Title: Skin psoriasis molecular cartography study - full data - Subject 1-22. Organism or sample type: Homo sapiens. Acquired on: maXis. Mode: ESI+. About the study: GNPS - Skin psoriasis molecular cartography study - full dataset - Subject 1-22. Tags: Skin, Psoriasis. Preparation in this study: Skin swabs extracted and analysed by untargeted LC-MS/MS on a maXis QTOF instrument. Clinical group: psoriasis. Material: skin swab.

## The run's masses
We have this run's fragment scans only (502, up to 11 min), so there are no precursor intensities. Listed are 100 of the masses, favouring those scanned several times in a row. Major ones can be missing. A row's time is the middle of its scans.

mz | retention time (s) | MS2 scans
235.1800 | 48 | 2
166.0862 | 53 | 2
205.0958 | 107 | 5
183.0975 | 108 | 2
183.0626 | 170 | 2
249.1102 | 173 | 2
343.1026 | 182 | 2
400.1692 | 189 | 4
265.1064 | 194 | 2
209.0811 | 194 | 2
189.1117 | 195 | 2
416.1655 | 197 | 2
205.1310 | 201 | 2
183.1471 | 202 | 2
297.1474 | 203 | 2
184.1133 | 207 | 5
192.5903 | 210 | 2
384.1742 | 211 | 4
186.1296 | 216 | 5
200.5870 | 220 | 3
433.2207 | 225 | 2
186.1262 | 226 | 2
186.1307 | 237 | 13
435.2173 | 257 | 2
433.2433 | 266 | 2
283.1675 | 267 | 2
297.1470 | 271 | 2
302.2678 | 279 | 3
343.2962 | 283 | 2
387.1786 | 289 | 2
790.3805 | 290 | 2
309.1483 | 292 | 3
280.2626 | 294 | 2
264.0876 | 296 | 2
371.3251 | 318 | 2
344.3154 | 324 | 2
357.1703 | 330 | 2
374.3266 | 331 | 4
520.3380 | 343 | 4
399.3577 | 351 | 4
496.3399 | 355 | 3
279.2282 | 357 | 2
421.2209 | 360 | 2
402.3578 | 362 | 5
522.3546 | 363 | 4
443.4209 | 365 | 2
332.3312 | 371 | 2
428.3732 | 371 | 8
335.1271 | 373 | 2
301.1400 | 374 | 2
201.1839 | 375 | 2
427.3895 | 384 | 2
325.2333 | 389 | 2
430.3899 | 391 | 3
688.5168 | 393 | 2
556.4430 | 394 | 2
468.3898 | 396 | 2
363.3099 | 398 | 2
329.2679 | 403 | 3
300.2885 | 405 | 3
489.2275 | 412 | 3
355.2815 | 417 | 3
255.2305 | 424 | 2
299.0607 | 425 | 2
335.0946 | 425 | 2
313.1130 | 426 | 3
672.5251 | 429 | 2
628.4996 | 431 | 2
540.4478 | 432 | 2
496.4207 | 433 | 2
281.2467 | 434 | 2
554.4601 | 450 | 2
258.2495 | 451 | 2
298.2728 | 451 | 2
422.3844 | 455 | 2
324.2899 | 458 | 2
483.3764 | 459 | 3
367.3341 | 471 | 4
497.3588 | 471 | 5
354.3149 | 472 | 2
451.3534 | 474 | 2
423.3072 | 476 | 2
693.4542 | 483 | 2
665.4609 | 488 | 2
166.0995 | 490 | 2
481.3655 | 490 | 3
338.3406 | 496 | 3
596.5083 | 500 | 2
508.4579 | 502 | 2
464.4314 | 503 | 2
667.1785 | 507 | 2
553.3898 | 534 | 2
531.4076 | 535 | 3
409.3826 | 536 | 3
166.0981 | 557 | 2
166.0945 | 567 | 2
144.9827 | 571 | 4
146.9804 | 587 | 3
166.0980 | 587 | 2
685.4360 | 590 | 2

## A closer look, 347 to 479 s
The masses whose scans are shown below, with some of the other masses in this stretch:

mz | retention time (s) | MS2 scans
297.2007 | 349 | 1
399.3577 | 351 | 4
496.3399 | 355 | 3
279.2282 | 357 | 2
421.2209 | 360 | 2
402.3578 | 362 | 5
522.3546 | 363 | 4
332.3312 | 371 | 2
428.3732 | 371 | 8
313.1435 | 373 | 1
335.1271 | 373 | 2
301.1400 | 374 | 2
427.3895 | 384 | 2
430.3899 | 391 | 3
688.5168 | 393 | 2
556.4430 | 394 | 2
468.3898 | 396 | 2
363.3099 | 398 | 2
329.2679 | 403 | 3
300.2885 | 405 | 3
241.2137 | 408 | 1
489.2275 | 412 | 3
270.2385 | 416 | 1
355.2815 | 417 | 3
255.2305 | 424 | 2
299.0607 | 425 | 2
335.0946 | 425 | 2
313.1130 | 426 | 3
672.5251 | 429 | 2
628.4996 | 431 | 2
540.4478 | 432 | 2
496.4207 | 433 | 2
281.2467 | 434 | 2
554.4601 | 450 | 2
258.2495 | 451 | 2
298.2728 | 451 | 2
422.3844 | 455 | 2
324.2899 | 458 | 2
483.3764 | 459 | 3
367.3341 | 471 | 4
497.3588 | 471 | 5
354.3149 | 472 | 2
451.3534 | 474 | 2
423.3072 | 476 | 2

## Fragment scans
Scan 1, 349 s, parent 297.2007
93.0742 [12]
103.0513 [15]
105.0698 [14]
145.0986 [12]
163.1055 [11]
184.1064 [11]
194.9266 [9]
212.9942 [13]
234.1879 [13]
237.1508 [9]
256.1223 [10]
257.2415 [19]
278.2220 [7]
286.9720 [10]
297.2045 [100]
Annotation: Ion formula probably C15H30NaO4+. Another ion of the same compound would help confirm this.

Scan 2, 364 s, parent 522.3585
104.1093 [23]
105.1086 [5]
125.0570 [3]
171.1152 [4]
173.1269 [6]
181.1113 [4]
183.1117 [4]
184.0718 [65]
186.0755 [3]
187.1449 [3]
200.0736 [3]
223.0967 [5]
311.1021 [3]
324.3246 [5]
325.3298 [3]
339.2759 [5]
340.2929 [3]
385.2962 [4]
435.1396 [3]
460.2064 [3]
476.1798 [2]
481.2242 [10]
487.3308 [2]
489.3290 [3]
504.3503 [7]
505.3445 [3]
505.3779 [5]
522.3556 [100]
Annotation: Ion formula probably C26H53NO7P+. (p = 0.78). Likely class: Glycerophospholipids.
Annotated peaks: 184.0718 C5H15NO4P+; 223.0967 C12H15O4+; 324.3246 C21H42NO+ (C5H11O6P lost); 522.3556 precursor

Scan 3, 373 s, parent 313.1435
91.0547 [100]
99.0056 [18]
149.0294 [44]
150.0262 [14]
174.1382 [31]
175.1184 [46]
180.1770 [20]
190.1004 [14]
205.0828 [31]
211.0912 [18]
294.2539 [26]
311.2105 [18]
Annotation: C19H21O4+; most likely C19H20O4 as [M+H]+. No structure assigned. Some main peaks are unassigned, so the spectrum may be mixed.

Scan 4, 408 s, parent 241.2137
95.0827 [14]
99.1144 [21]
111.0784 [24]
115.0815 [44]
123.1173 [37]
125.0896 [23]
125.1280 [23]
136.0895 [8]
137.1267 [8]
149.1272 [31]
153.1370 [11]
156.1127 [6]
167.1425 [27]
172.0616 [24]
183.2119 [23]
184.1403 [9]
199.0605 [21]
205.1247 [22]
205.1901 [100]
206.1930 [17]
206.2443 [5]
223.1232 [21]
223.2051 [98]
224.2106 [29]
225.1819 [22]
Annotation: No confident formula. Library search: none.

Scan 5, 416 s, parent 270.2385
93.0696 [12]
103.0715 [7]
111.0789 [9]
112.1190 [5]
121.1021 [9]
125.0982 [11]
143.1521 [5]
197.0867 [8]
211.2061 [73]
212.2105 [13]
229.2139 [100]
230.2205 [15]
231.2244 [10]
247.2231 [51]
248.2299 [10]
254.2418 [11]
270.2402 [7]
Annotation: No confident formula. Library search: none.

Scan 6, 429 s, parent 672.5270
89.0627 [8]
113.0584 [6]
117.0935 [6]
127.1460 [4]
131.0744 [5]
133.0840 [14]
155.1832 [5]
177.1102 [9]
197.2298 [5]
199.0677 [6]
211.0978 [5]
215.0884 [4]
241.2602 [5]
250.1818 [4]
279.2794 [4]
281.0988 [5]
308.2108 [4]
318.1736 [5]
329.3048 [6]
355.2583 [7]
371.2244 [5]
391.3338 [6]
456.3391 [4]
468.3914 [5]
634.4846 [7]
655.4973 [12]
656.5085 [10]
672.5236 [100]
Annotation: Ion formula probably C34H74NO11+. This scan alone may not settle the call.

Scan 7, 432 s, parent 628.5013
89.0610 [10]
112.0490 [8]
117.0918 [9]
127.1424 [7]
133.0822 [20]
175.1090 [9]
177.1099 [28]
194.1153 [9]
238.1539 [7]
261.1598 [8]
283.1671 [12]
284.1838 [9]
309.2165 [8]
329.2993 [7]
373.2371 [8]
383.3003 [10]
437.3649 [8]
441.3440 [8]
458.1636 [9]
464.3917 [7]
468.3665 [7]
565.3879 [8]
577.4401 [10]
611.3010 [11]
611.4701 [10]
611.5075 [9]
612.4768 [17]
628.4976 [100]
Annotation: Ion formula C32H70NO10+; adduct and structure open. This scan alone may not settle the call.

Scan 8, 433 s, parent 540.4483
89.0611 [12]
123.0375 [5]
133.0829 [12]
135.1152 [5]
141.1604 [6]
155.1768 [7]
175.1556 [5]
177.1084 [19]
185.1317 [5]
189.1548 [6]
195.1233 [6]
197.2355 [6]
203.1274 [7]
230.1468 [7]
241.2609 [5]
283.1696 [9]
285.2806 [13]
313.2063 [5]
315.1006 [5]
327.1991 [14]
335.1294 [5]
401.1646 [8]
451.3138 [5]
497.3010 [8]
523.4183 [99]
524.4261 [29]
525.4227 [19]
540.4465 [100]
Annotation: Ion formula probably C28H62NO8+. Another ion of the same compound would help confirm this. (p = 0.63).
Annotated peaks: 185.1317 C14H17+; 195.1233 C8H19O5+; 203.1274 C10H19O4+; 285.2806 C18H37O2+; 327.1991 C14H31O8+; 523.4183 C28H59O8+ (NH3 lost); 540.4465 precursor

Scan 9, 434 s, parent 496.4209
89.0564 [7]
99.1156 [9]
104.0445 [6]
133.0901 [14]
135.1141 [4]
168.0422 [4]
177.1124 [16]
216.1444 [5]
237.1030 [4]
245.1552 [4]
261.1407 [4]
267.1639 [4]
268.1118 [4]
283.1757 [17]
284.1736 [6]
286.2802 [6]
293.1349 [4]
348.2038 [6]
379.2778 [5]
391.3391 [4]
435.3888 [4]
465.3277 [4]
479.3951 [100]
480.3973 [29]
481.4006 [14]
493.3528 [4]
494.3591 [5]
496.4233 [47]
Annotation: Ion formula probably C26H58NO7+. Another ion of the same compound would help confirm this. (p = 0.80).
Annotated peaks: 99.1156 C7H15+; 283.1757 C12H27O7+; 479.3951 C26H55O7+ (NH3 lost); 496.4233 precursor

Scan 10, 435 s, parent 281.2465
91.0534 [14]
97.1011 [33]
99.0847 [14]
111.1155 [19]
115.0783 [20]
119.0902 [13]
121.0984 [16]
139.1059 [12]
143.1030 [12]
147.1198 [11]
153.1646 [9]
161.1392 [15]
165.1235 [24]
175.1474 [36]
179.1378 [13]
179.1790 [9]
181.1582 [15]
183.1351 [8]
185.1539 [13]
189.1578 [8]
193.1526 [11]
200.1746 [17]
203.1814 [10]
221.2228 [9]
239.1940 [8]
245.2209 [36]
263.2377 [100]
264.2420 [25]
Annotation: C18H33O2+; most likely C18H32O2 as [M+H]+. No structure assigned. Some main peaks are unassigned, so the spectrum may be mixed.

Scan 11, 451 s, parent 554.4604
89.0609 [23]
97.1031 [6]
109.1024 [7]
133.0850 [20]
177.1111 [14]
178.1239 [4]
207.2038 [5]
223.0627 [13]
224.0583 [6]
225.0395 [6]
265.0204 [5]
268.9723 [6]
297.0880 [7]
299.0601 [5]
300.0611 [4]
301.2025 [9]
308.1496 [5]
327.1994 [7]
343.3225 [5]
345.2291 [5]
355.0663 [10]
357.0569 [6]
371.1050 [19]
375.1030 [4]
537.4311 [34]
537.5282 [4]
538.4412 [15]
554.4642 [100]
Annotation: Ion formula C29H64NO8+; adduct and structure open. This scan alone may not settle the call.

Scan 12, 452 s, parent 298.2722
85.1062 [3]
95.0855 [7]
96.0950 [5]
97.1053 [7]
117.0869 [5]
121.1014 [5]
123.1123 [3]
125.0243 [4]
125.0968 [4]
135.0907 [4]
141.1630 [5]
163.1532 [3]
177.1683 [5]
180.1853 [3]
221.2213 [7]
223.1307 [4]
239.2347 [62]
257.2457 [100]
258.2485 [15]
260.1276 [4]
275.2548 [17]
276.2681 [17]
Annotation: Ion formula C18H36NO2+; adduct and structure open. This scan alone may not settle the call.

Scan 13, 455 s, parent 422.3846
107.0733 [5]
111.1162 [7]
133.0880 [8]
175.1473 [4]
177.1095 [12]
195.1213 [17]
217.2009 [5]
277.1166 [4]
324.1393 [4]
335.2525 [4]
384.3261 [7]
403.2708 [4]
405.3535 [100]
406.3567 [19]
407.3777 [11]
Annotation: Ion formula probably C23H52NO5+. This scan alone may not settle the call.

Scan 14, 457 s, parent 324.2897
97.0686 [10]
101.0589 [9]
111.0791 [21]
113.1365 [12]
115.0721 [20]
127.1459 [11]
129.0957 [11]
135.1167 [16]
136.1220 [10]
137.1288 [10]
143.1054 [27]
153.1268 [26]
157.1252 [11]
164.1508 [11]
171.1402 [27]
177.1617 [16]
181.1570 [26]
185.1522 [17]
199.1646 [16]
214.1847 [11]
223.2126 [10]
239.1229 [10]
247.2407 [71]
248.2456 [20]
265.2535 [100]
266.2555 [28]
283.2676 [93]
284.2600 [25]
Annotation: Ion formula probably C20H38NO2+. This scan alone may not settle the call.

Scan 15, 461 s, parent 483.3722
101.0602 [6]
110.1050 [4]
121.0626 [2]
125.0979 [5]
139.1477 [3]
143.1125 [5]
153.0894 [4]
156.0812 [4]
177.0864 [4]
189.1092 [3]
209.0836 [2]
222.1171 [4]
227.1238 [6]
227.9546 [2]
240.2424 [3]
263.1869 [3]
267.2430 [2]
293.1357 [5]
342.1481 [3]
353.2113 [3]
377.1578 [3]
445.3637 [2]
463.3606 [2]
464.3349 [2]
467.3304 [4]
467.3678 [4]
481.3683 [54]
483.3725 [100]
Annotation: Low-mass fragments fit 156.0812 C11H10N+, 139.1477 C10H19+, 101.0602 C5H9O2+. No confident formula. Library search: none.

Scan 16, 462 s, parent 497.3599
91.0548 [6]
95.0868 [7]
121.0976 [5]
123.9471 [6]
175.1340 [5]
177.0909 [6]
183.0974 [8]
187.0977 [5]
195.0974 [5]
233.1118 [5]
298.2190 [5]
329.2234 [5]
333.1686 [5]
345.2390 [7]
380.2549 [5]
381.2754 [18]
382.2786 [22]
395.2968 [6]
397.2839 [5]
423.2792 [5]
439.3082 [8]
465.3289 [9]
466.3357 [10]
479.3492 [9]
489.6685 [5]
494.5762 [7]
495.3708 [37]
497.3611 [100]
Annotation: Losses from the precursor: H2O to 479.3492. Low-mass fragments fit 91.0548 C7H7+. No confident formula. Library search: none.

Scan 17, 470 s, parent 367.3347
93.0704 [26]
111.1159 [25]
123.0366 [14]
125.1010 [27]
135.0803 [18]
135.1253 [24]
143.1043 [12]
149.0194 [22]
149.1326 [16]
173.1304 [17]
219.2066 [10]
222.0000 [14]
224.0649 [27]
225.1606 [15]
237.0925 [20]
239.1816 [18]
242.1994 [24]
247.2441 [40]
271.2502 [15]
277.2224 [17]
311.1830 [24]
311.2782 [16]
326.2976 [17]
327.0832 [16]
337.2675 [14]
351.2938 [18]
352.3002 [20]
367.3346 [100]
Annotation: Ion formula probably C27H43+. This scan alone may not settle the call. Some main peaks are unassigned, so the spectrum may be mixed.

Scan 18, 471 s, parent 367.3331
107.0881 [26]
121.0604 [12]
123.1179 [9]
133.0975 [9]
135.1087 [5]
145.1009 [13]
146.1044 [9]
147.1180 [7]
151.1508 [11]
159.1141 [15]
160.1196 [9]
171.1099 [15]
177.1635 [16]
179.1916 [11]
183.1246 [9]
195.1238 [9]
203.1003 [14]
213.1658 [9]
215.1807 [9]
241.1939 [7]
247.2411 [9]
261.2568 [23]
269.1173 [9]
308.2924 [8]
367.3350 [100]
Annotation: Ion formula probably C27H43+. This scan alone may not settle the call.

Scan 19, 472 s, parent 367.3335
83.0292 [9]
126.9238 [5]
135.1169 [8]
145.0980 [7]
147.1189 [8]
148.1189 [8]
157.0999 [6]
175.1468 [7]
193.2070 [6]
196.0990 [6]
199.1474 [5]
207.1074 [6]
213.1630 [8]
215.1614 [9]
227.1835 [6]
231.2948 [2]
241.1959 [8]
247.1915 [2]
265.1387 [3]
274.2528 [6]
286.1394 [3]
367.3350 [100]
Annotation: Ion formula probably C27H43+. This scan alone may not settle the call.

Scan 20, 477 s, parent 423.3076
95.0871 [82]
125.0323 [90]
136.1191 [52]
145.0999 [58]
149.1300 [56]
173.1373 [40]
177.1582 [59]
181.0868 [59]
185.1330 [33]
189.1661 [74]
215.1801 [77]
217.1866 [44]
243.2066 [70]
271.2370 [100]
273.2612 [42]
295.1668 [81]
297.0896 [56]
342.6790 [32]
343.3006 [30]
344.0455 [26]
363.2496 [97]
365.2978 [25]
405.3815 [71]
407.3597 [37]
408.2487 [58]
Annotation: Ion formula probably C23H44NaO5+. Another ion of the same compound would help confirm this.

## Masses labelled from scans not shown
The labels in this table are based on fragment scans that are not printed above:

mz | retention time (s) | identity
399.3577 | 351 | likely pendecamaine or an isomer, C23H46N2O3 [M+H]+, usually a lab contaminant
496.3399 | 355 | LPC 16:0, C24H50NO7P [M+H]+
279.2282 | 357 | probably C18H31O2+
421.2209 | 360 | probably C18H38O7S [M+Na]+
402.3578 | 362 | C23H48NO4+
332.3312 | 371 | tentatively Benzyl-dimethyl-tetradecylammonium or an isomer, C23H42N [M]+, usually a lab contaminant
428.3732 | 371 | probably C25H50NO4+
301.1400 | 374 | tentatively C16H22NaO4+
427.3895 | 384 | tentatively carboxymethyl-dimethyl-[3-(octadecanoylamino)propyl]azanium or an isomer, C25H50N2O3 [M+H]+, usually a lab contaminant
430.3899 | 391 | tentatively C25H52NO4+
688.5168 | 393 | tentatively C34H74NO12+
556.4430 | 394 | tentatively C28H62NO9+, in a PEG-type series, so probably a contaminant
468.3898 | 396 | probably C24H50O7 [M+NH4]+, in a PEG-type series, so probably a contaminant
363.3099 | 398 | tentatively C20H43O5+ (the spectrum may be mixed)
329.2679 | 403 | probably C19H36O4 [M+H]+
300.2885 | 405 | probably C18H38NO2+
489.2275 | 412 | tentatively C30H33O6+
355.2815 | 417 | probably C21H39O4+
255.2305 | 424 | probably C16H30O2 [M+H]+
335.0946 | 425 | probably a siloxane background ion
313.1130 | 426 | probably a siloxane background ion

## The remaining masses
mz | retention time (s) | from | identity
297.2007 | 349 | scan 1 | tentatively C15H30NaO4+
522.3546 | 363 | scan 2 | tentatively C26H53NO7P+
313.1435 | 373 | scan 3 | probably C19H20O4 [M+H]+ (the spectrum may be mixed)
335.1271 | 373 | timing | probably [M+Na]+ of the molecule that gives 313.1435 (C19H20O4)
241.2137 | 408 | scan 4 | not assigned
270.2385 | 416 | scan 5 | not assigned
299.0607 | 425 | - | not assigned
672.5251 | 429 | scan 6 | tentatively C34H74NO11+, in a PEG-type series, so probably a contaminant
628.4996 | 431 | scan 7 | probably C32H70NO10+, in a PEG-type series, so probably a contaminant
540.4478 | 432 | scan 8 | tentatively C28H62NO8+, in a PEG-type series, so probably a contaminant
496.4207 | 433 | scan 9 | tentatively C26H58NO7+, in a PEG-type series, so probably a contaminant
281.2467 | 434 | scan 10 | probably C18H32O2 [M+H]+ (the spectrum may be mixed)
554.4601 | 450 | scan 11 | probably C29H64NO8+
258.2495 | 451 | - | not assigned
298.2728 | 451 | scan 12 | probably C18H36NO2+
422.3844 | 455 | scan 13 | tentatively C23H52NO5+
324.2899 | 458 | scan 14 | tentatively C20H38NO2+
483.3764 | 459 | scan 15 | not assigned
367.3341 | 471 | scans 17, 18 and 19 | tentatively C27H43+ (the spectrum may be mixed)
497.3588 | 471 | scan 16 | not assigned
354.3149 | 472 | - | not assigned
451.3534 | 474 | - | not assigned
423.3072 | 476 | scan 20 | tentatively C23H44NaO5+

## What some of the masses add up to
- At 373 s, 2 masses probably come from one molecule, C19H20O4: 313.1435 [M+H]+ and 335.1271 [M+Na]+.